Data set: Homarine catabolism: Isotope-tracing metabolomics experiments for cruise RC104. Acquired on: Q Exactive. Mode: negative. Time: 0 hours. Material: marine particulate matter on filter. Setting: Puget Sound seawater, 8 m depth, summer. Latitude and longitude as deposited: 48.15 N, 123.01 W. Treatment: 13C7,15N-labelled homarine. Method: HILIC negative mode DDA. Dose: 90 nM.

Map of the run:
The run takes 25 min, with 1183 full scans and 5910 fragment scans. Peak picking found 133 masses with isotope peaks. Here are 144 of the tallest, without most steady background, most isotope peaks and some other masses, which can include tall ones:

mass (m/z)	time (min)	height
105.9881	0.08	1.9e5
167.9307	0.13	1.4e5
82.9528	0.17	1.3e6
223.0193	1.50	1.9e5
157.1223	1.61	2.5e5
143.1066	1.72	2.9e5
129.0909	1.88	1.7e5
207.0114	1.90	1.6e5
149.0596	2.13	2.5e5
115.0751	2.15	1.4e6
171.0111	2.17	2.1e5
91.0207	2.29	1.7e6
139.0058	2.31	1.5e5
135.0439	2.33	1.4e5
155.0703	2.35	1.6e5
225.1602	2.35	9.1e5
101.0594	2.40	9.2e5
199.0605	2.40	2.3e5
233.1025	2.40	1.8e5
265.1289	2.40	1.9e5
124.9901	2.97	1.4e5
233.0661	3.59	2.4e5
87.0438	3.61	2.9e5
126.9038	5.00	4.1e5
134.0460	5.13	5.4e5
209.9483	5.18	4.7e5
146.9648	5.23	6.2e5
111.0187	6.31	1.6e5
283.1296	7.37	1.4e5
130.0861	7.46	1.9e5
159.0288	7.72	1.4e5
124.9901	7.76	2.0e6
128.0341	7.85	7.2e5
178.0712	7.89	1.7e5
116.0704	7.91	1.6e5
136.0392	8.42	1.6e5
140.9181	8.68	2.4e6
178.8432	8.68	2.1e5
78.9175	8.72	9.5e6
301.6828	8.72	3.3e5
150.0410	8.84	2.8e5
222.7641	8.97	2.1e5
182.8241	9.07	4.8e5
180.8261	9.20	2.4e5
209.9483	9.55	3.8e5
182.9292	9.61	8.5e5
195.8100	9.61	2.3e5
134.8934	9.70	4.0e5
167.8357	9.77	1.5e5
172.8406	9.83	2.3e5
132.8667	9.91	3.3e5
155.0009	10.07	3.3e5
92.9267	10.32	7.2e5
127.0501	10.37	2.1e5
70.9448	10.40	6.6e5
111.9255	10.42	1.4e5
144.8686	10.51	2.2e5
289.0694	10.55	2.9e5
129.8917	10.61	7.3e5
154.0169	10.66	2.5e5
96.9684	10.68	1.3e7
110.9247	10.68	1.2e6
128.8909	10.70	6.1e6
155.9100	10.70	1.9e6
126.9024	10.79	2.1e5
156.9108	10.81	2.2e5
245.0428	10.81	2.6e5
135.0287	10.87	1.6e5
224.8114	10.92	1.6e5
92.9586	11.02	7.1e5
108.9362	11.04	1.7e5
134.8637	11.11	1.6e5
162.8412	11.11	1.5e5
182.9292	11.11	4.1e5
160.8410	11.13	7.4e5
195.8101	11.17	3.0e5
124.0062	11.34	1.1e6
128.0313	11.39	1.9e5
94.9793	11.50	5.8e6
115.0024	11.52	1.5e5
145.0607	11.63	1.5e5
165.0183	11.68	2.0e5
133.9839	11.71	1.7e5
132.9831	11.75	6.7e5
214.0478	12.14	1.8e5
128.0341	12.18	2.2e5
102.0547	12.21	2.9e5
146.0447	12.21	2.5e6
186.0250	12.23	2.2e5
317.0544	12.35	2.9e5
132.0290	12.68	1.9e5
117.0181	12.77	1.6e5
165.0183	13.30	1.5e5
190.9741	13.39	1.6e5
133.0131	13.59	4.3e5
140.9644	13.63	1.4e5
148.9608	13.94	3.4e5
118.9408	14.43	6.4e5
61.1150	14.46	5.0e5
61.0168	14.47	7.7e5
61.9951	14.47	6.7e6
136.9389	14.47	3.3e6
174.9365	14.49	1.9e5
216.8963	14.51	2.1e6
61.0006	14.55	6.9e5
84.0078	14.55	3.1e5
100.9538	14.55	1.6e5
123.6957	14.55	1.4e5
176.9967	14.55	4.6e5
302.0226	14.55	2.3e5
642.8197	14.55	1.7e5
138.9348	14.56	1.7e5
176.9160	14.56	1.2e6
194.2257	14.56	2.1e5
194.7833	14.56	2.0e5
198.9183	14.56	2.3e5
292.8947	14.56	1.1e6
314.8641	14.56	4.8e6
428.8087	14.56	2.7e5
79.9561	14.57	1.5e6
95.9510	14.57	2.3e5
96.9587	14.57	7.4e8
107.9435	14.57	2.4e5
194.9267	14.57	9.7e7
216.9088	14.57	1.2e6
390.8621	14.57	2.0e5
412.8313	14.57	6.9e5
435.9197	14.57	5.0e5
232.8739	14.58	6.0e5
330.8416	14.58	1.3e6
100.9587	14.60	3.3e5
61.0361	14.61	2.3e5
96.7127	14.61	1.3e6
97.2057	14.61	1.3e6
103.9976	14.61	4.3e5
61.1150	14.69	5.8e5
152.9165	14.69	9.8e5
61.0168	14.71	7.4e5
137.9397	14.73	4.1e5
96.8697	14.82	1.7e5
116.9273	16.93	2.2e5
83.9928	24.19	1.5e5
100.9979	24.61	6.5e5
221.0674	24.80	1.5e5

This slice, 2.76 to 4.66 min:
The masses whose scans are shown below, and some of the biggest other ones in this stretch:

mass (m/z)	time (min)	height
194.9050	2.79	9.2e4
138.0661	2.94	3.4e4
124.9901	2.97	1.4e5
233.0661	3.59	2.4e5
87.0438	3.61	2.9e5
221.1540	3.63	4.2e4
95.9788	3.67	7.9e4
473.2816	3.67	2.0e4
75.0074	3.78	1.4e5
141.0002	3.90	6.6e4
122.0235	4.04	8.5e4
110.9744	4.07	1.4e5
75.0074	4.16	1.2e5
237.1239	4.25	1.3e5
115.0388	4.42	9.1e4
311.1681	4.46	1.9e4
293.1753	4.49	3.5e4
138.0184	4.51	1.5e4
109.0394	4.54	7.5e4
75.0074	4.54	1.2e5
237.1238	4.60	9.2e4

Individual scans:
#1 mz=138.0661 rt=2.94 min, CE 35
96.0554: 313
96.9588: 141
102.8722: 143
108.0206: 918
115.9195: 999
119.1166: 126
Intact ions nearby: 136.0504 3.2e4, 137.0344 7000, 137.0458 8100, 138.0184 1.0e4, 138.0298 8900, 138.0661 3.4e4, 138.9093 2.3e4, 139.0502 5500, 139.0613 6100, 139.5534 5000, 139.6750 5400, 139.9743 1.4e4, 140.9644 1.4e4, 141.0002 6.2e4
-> Losses from the precursor: C2H2O to 96.0554. Low-mass fragments fit 108.0206 C4H2N3O-.

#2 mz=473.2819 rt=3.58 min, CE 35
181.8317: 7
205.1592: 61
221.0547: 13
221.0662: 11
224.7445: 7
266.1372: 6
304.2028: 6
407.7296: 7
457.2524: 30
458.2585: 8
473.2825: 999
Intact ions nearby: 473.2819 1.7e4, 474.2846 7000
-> Tentative composition C28H42O4P-. This scan alone may not settle the call.

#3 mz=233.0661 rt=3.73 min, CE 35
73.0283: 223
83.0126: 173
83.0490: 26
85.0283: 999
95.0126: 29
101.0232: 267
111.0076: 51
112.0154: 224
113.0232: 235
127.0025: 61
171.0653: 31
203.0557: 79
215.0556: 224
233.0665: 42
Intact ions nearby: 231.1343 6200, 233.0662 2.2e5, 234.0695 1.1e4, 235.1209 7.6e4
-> Tentative composition C9H13O7-.

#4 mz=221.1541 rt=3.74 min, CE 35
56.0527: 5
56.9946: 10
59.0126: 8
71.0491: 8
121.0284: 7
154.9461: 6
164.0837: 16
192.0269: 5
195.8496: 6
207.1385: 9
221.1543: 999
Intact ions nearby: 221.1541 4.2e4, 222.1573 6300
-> Tentative composition C14H21O2-. This scan alone may not settle the call.

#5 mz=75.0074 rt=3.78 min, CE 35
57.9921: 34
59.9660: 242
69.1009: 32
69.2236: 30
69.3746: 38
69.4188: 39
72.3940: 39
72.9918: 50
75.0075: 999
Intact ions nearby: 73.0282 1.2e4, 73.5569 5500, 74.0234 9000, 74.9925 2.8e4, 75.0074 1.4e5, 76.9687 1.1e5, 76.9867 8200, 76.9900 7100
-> Reads as inorganic or metal-containing ion. This scan alone may not settle the call. (p = 0.78)

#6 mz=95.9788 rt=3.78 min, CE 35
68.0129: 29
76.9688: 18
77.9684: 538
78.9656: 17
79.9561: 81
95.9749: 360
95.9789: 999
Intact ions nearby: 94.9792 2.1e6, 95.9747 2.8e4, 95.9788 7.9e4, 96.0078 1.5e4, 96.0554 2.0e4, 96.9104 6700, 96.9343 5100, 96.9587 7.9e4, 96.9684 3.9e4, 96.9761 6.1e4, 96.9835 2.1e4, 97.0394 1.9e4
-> Reads as inorganic or metal-containing ion. (p = 0.80)

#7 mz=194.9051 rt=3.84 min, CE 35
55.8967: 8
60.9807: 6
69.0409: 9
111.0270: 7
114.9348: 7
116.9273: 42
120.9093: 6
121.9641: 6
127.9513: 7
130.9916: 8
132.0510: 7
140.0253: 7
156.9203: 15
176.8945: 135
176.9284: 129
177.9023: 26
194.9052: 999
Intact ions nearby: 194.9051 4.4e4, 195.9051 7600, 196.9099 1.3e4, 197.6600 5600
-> Reads as inorganic or metal-containing ion. (p = 0.80)

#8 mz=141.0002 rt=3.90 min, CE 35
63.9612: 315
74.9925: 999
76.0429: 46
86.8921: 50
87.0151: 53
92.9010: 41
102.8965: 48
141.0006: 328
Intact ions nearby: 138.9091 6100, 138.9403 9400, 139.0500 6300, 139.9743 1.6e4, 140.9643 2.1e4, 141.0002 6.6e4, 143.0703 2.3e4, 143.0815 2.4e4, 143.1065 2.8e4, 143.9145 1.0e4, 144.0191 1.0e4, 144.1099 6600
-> Reads as inorganic or metal-containing ion. This scan alone may not settle the call. (p = 0.78)

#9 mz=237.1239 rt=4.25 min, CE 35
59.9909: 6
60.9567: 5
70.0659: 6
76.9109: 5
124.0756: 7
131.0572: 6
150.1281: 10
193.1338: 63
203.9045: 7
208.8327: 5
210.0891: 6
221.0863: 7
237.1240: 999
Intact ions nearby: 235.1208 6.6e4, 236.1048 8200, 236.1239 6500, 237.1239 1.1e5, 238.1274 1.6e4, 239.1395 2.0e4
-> Ion formula C12H17N2O3-; adduct and structure open. This scan alone may not settle the call.

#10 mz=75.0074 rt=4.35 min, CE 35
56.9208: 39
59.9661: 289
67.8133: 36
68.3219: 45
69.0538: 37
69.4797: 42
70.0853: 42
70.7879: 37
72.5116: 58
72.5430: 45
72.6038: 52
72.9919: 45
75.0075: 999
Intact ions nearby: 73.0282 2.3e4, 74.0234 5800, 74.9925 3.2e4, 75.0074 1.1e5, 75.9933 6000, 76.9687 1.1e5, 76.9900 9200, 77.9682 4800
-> Reads as inorganic or metal-containing ion. This scan alone may not settle the call. (p = 0.78)

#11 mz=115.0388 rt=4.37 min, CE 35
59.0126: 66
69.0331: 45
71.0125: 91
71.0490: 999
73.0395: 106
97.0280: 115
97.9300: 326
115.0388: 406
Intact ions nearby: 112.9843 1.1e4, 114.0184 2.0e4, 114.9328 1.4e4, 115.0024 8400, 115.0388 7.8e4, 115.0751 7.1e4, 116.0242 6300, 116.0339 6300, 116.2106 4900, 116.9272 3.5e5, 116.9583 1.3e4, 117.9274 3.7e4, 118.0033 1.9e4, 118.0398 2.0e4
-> Losses from the precursor: CO2 to 71.0490. The spectrum may be mixed.

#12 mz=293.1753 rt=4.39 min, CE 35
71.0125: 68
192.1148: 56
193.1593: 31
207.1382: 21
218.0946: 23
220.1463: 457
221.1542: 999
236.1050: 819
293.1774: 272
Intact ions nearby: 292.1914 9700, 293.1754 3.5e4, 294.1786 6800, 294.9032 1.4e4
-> Ion formula C17H25O4-; adduct and structure open. This scan alone may not settle the call.

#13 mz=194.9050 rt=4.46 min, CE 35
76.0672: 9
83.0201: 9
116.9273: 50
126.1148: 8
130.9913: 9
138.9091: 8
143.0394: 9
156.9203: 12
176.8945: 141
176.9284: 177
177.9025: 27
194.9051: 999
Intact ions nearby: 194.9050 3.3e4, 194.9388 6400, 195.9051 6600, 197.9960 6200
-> Reads as inorganic or metal-containing ion. (p = 0.80)

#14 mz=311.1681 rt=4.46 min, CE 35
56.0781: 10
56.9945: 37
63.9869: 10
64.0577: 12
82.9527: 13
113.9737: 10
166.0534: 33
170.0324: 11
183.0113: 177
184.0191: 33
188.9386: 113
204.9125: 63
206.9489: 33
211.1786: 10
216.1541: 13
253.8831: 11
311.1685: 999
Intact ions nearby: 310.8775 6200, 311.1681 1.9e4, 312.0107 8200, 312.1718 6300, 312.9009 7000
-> C17H27O3S-; most likely C17H28O3S as [M-H]-. No structure assigned.

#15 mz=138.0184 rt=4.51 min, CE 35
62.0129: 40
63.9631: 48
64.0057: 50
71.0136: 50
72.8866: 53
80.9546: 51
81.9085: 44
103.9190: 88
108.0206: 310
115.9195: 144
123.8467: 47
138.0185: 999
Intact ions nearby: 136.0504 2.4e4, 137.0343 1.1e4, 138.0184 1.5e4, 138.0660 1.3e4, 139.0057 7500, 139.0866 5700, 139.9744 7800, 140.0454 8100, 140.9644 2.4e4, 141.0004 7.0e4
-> Low-mass fragments fit 108.0206 C4H2N3O-, 71.0136 C3H3O2-.

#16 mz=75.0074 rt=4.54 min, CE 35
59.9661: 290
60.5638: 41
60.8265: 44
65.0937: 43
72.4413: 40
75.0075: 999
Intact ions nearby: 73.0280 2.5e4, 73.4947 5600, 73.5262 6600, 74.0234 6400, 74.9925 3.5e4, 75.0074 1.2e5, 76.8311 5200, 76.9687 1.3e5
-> Reads as inorganic or metal-containing ion. This scan alone may not settle the call. (p = 0.78)

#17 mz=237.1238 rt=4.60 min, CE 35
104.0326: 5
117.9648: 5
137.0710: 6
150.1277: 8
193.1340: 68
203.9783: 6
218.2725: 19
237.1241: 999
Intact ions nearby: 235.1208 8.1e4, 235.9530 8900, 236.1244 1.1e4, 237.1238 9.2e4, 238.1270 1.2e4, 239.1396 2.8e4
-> Tentative composition C12H17N2O3-. This scan alone may not settle the call.

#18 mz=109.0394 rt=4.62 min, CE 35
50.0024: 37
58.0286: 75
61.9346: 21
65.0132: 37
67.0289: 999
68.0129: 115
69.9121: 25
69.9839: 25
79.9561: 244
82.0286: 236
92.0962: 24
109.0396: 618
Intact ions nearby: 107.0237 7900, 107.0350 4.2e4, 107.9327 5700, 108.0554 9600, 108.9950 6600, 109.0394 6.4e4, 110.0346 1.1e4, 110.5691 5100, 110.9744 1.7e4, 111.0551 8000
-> Losses from the precursor: HCN to 82.0286, C2H2O to 67.0289.

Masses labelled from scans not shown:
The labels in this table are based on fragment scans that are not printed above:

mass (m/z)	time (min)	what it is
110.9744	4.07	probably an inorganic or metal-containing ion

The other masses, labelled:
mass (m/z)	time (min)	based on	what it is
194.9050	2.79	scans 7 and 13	probably an inorganic or metal-containing ion
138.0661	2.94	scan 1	unknown
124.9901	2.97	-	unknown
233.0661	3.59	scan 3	tentatively C9H13O7-
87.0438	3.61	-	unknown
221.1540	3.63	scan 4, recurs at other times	tentatively C14H21O2- (perhaps background, or a peak's tail)
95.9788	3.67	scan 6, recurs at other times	probably an inorganic or metal-containing ion (perhaps background, or a peak's tail)
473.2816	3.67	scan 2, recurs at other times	tentatively C28H42O4P- (perhaps background, or a peak's tail)
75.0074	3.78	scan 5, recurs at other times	probably an inorganic or metal-containing ion (perhaps background, or a peak's tail)
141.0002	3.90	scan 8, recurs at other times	probably an inorganic or metal-containing ion (perhaps background, or a peak's tail)
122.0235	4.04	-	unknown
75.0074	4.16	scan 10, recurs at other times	probably an inorganic or metal-containing ion (perhaps background, or a peak's tail)
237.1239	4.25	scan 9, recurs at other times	probably C12H17N2O3- (perhaps background, or a peak's tail)
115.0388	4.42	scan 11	unknown
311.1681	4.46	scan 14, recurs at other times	probably C17H28O3S [M-H]- (perhaps background, or a peak's tail)
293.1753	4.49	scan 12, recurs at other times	probably C17H25O4- (perhaps background, or a peak's tail)
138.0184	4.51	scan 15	unknown
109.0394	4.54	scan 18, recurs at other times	unknown (perhaps background, or a peak's tail)
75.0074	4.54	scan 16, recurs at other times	probably an inorganic or metal-containing ion (perhaps background, or a peak's tail)
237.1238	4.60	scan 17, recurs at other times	tentatively C12H17N2O3- (perhaps background, or a peak's tail)